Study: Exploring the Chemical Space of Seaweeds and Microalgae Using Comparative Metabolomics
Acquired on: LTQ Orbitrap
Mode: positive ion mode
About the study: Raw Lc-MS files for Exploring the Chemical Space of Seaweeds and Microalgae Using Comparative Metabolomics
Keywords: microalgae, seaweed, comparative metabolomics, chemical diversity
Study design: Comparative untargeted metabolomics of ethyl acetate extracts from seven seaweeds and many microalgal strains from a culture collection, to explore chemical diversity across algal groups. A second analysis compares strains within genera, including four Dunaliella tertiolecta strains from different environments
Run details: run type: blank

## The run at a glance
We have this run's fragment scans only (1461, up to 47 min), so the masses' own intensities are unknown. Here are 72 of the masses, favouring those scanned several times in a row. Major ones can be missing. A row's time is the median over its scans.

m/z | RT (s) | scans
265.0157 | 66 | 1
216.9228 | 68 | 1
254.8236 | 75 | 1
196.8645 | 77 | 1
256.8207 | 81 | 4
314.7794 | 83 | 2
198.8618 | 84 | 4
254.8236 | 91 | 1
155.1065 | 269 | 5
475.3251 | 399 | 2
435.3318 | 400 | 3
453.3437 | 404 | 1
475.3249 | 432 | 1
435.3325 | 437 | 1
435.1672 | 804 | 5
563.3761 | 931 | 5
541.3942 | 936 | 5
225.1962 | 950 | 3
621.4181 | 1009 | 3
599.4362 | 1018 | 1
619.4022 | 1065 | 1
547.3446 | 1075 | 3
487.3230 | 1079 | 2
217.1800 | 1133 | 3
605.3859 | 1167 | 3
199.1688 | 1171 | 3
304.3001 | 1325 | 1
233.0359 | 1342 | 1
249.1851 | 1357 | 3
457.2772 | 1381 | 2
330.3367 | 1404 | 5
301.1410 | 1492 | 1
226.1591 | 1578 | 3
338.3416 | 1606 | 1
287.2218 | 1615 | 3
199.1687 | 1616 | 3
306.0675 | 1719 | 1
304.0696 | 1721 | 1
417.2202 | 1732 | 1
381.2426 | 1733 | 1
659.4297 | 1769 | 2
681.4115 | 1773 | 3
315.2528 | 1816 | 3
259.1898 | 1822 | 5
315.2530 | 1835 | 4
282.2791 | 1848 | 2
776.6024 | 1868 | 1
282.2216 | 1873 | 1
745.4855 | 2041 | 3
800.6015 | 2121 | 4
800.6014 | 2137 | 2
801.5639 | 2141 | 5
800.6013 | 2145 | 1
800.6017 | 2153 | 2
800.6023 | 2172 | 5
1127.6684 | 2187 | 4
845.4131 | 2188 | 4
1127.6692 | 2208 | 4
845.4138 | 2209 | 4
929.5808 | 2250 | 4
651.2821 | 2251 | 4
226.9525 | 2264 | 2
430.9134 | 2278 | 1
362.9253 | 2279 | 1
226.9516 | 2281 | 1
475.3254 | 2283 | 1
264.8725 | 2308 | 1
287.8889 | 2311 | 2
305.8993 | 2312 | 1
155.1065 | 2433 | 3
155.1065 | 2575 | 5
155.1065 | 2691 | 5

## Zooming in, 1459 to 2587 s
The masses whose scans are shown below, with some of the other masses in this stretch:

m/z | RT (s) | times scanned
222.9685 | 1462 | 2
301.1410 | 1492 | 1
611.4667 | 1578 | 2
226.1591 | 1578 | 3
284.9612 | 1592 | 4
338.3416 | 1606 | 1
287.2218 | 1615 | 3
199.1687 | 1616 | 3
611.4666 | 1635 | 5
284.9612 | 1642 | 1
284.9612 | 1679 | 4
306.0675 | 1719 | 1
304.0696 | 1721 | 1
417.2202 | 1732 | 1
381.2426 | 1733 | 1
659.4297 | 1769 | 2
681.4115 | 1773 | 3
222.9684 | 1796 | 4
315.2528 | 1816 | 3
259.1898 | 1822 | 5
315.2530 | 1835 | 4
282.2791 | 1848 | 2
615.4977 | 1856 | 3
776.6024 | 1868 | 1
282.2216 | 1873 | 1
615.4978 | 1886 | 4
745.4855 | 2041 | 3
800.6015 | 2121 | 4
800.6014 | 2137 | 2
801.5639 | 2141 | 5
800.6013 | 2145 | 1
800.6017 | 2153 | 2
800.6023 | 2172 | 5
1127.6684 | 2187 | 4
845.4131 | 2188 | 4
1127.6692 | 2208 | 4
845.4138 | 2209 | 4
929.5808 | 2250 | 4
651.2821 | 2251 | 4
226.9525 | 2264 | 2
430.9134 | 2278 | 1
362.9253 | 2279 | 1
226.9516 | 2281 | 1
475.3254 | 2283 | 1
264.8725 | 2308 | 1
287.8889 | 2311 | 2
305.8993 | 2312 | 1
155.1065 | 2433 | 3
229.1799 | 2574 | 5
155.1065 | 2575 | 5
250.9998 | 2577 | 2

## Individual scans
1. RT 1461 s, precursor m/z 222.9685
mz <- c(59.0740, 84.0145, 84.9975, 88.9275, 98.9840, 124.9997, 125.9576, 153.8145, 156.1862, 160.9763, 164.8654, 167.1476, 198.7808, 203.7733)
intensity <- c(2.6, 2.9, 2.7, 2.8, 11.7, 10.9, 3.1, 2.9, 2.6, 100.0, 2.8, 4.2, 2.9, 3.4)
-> Tentative composition C4H10Cl2O4P+. (p = 0.71) Likely class: Organic phosphoric acids and derivatives. Possibly formed in the source.

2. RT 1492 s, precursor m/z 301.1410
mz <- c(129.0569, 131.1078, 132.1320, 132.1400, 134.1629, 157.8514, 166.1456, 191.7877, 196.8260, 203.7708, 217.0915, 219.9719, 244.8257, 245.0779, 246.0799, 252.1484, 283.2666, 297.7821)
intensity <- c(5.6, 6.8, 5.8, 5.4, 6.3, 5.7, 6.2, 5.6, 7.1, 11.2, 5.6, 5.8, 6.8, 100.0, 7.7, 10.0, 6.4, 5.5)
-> Tentative composition C16H22NaO4+. A better scan would help confirm this. (p = 0.69).
Assigned peaks: 245.0779: C12H14NaO4+

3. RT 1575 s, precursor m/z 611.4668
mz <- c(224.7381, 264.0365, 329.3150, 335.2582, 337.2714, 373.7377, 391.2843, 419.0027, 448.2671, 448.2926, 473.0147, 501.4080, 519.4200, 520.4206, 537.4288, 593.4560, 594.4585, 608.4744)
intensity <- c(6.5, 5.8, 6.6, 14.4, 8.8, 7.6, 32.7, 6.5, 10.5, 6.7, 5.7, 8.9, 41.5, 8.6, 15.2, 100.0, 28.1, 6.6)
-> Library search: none. Ranked ion formulas (unconfirmed): C39H63O5+ 0.96. If right, neutral C39H62O5, [M+H]+. If C39H63O5+: fragment formulas: 593.4560 C39H61O4+, 537.4288 C36H57O3+, 519.4200 C36H55O2+, 501.4080 C36H53O+, 391.2843 C24H39O4+, 335.2582 C21H35O3+. Mass differences fit H2O to 593.4560.

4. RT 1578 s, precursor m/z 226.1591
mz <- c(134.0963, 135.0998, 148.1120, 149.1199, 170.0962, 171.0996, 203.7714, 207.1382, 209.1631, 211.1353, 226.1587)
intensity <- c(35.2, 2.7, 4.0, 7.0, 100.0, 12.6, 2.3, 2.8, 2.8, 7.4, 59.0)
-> Ion formula C16H20N+; adduct and structure open. (p = 1.00). Likely class: Benzene and substituted derivatives.
Assigned peaks: 134.0963: C9H12N+ | 148.1120: C10H14N+ | 170.0962: C12H12N+ | 226.1587: precursor

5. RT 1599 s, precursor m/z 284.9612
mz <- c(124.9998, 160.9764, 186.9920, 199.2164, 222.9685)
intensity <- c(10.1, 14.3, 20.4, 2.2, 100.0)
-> [M+H]+ of C6H12Cl3O4P; a weak lead is Tris(2-chloroethyl) phosphate, O=P(OCCCl)(OCCCl)OCCCl or something close to it. (p = 0.55).
Candidates for C6H12Cl3O4P [M+H]+, with the chance of each: Tris(2-chloroethyl) phosphate, O=P(OCCCl)(OCCCl)OCCCl 0.42 | none of these 0.58

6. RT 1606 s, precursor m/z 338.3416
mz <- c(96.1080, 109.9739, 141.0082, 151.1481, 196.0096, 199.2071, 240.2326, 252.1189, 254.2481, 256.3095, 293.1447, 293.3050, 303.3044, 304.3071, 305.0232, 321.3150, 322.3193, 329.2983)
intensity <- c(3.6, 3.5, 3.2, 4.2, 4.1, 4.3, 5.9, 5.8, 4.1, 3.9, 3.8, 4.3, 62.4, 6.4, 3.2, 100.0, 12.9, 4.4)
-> Ion formula C22H44NO+; adduct and structure open. (p = 0.95).
Assigned peaks: 151.1481: C11H19+ | 240.2326: C15H30NO+ | 254.2481: C16H32NO+ | 303.3044: C22H39+ | 321.3150: C22H41O+

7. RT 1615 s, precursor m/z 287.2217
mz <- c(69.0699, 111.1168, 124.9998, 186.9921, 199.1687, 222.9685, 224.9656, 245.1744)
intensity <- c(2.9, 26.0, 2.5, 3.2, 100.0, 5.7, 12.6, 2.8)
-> Likely formula C16H30O4 ([M+H]+, ion C16H31O4+). (p = 1.00).
Candidates for C16H30O4 [M+H]+, with the chance of each: 2,2,4-Trimethyl-1,3-pentadienol diisobutyrate, CC(C)C(=O)OCC(C)(C)C(OC(=O)C(C)C)C(C)C 0.19 | CCCOC(=O)C(C)(C)CCC(C)(C)C(=O)OCCC (in silico) 0.04 | dipropyl 2-(2-methylpropyl)-2-propan-2-ylpropanedioate, CCCOC(=O)C(CC(C)C)(C(=O)OCCC)C(C)C 0.03 | none of these 0.74
Assigned peaks: 111.1168: C8H15+ | 199.1687: C12H23O2+

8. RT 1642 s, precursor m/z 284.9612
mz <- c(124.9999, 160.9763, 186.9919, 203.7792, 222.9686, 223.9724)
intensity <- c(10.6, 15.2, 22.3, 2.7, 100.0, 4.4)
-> [M+H]+ of C6H12Cl3O4P; a weak lead is Tris(2-chloroethyl) phosphate, O=P(OCCCl)(OCCCl)OCCCl or something close to it. (p = 0.56).
Candidates for C6H12Cl3O4P [M+H]+, with the chance of each: Tris(2-chloroethyl) phosphate, O=P(OCCCl)(OCCCl)OCCCl 0.43 | none of these 0.57

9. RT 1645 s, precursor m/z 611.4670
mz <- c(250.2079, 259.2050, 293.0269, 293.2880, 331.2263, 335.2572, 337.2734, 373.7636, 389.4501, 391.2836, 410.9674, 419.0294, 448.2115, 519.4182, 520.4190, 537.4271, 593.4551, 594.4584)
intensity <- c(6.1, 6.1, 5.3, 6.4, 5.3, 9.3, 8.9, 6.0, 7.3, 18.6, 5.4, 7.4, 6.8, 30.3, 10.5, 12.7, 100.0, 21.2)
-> Tentative composition C39H63O5+. This spectrum alone may not be enough to confirm it. (p = 0.53).
Assigned peaks: 259.2050: C18H27O+ | 331.2263: C21H31O3+ | 335.2572: C21H35O3+ | 337.2734: C21H37O3+ | 391.2836: C24H39O4+ | 519.4182: C36H55O2+ | 593.4551: C39H61O4+

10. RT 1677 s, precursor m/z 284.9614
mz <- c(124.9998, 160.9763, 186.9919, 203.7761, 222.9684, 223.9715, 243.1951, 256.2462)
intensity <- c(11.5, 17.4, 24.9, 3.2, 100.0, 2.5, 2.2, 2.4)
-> [M+H]+ of C6H12Cl3O4P; a weak lead is Tris(2-chloroethyl) phosphate, O=P(OCCCl)(OCCCl)OCCCl or something close to it. (p = 0.55).
Candidates for C6H12Cl3O4P [M+H]+, with the chance of each: Tris(2-chloroethyl) phosphate, O=P(OCCCl)(OCCCl)OCCCl 0.42 | none of these 0.58

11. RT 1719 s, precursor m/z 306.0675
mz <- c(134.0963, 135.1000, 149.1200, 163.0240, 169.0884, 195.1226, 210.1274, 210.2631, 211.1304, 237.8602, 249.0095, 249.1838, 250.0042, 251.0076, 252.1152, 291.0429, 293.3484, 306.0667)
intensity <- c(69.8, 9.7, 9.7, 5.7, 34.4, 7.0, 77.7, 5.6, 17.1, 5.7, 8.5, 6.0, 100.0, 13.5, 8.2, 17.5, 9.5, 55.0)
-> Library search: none. No confident formula. Mass differences fit C4H8 to 250.0042.

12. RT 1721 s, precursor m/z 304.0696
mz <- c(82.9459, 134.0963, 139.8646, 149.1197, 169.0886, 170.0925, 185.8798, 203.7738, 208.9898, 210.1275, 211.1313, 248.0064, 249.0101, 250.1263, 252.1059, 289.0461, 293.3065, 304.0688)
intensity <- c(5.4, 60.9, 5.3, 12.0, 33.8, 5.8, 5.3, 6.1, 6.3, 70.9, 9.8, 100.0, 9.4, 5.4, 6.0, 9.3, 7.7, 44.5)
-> Likely formula C16H18BrN ([M+H]+, ion C16H19BrN+). (p = 0.98). Likely class: Benzene and substituted derivatives.
Candidates for C16H18BrN [M+H]+, with the chance of each: N-(4-bromophenyl)-4-tert-butylaniline, CC(C)(C)c1ccc(Nc2ccc(Br)cc2)cc1 0.10 | 2-bromo-N-(4-tert-butylphenyl)aniline, CC(C)(C)c1ccc(Nc2ccccc2Br)cc1 0.04 | none of these 0.86
Assigned peaks: 134.0963: C9H12N+ | 149.1197: C10H15N+• | 169.0886: C12H11N+• | 210.1275: C15H16N+ | 248.0064: C12H11BrN+ | 304.0688: precursor

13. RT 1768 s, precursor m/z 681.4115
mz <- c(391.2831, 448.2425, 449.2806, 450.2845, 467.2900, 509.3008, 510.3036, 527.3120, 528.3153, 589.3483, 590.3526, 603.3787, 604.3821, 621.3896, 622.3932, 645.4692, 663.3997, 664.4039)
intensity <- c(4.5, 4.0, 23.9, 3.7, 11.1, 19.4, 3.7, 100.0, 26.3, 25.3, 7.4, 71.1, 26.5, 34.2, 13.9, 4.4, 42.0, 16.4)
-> Tentatively Fucoxanthin, CC(=O)OC1CC(C)(C)C(=C=CC(C)=CC=CC(C)=CC=CC=C(C)C=CC=C(C)C(=O)CC23OC2(C)CC(O)CC3(C)C)C(C)(O)C1 (C42H58O6, [M+Na]+).

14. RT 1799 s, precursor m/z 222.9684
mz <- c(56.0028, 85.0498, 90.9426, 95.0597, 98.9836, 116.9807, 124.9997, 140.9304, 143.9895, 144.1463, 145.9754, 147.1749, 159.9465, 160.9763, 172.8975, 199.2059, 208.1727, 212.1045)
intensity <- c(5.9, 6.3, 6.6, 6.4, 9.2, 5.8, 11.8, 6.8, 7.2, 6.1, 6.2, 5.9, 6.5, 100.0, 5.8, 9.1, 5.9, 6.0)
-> Tentatively Bis(2-chloroethyl) phosphate, O=P(O)(OCCCl)OCCCl (C4H9Cl2O4P, [M+H]+). (p = 0.66). Likely class: Organic phosphoric acids and derivatives. A better scan would help confirm this.
Candidates for C4H9Cl2O4P [M+H]+, with the chance of each: Bis(2-chloroethyl) phosphate, O=P(O)(OCCCl)OCCCl 0.66 | none of these 0.34

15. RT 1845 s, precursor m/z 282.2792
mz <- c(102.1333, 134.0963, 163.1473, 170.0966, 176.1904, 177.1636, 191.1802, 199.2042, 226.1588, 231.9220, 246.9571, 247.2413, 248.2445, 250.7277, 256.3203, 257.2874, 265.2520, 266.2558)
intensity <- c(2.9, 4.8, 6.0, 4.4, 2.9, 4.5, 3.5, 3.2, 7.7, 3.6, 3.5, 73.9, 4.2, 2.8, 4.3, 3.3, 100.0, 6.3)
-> Ion formula C18H36NO+; adduct and structure open. A better scan would help confirm this. (p = 0.98).
Assigned peaks: 247.2413: C18H31+ | 265.2520: C18H33O+

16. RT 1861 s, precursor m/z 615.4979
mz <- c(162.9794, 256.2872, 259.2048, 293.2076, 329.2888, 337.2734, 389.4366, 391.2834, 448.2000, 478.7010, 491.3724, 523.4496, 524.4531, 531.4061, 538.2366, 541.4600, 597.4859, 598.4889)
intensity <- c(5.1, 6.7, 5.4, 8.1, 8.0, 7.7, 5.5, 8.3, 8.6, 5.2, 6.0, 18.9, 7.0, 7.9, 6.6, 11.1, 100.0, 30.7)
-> Likely formula C39H66O5 ([M+H]+, ion C39H67O5+). (p = 0.81).
Assigned peaks: 259.2048: C18H27O+ | 337.2734: C21H37O3+ | 391.2834: C24H39O4+ | 491.3724: C30H51O5+ | 523.4496: C36H59O2+ | 541.4600: C36H61O3+ | 597.4859: C39H65O4+

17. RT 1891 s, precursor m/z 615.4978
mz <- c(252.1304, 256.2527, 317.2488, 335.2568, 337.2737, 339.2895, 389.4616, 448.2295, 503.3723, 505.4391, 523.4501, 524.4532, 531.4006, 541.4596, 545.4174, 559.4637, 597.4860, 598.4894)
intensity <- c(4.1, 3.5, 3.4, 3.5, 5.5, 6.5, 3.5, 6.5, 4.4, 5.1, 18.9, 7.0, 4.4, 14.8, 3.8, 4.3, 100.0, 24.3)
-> Tentative composition C39H67O5+.
Assigned peaks: 337.2737: C21H37O3+ | 339.2895: C21H39O3+ | 503.3723: C31H51O5+ | 505.4391: C36H57O+ | 523.4501: C36H59O2+ | 597.4860: C39H65O4+

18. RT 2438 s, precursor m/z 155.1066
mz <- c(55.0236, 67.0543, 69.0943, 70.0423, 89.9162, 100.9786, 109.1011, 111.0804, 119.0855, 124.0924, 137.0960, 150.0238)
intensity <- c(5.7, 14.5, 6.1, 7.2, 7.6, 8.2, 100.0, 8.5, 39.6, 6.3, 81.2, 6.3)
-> Ion formula C9H15O2+; adduct and structure open. (p = 1.00).
Assigned peaks: 67.0543: C5H7+ | 109.1011: C8H13+ | 111.0804: C7H11O+ | 119.0855: C9H11+ | 137.0960: C9H13O+

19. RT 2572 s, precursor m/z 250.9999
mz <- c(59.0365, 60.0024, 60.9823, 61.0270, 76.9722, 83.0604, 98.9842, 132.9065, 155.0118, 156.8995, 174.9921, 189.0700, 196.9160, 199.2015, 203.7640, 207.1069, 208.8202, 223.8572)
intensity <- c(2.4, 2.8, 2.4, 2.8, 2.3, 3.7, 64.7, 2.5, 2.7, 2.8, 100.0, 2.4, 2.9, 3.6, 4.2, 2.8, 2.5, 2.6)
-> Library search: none. Ranked ion formulas (unconfirmed): C5H8N4O4PS+ 0.11; C6H8ClN4O3S+ 0.10.

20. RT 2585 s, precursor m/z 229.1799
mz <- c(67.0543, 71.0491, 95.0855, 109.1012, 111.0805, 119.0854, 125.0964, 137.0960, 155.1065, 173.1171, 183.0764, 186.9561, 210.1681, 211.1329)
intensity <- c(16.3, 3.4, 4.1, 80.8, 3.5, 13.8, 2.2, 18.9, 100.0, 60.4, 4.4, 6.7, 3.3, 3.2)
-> Likely formula C13H24O3 ([M+H]+, ion C13H25O3+). (p = 0.72).
Assigned peaks: 67.0543: C5H7+ | 95.0855: C7H11+ | 109.1012: C8H13+ | 119.0854: C9H11+ | 155.1065: C9H15O2+ | 173.1171: C9H17O3+

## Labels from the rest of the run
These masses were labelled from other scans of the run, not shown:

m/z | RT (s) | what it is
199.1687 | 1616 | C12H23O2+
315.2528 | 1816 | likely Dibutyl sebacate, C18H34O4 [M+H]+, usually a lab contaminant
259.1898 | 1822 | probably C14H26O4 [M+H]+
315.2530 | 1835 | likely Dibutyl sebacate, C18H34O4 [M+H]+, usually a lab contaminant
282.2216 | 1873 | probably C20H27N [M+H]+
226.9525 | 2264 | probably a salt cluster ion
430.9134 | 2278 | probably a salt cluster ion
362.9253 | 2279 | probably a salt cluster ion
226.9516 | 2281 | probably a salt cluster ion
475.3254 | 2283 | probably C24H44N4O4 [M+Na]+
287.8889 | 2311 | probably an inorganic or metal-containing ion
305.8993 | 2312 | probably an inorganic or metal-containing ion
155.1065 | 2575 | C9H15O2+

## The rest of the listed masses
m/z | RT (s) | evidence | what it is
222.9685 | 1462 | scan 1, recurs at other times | tentatively C4H10Cl2O4P+ (perhaps background, or a peak's tail)
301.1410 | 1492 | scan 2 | tentatively C16H22NaO4+
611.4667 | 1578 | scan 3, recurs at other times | unlabelled (perhaps background, or a peak's tail)
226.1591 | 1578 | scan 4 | C16H20N+
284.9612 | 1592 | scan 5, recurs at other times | tentatively Tris(2-chloroethyl) phosphate or an isomer, C6H12Cl3O4P [M+H]+, usually a lab contaminant (perhaps background, or a peak's tail)
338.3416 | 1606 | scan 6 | C22H44NO+
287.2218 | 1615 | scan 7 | probably C16H30O4 [M+H]+
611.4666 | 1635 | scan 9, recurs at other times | tentatively C39H63O5+ (perhaps background, or a peak's tail)
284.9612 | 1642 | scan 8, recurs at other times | tentatively Tris(2-chloroethyl) phosphate or an isomer, C6H12Cl3O4P [M+H]+, usually a lab contaminant (perhaps background, or a peak's tail)
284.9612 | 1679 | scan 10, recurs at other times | tentatively Tris(2-chloroethyl) phosphate or an isomer, C6H12Cl3O4P [M+H]+, usually a lab contaminant (perhaps background, or a peak's tail)
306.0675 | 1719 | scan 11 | unlabelled
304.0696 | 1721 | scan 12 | probably C16H18BrN [M+H]+
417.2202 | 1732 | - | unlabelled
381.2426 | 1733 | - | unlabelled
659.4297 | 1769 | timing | probably [M+H]+ of the molecule that gives 681.4115 (tentatively Fucoxanthin)
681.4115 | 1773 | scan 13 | tentatively Fucoxanthin, C42H58O6 [M+Na]+
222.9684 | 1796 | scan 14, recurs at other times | tentatively Bis(2-chloroethyl) phosphate, C4H9Cl2O4P [M+H]+, usually a lab contaminant (perhaps background, or a peak's tail)
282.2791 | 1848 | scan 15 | probably C18H36NO+
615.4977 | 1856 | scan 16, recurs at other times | probably C39H66O5 [M+H]+ (perhaps background, or a peak's tail)
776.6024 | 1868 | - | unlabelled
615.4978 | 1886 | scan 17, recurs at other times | tentatively C39H67O5+ (perhaps background, or a peak's tail)
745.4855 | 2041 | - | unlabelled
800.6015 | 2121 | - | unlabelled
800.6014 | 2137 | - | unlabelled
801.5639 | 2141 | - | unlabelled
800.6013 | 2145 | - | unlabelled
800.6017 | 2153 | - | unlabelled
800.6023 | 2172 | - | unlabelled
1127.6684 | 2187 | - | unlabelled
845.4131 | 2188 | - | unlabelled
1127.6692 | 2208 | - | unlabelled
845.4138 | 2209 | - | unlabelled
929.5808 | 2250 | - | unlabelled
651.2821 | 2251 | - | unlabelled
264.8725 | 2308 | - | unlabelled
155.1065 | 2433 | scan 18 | C9H15O2+
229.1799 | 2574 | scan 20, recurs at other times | probably C13H24O3 [M+H]+ (perhaps background, or a peak's tail)
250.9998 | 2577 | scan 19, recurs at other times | unlabelled (perhaps background, or a peak's tail)

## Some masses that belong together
- At 1773 s, 2 masses probably come from one molecule, tentatively Fucoxanthin (C42H58O6): 681.4115 [M+Na]+ and 659.4297 [M+H]+.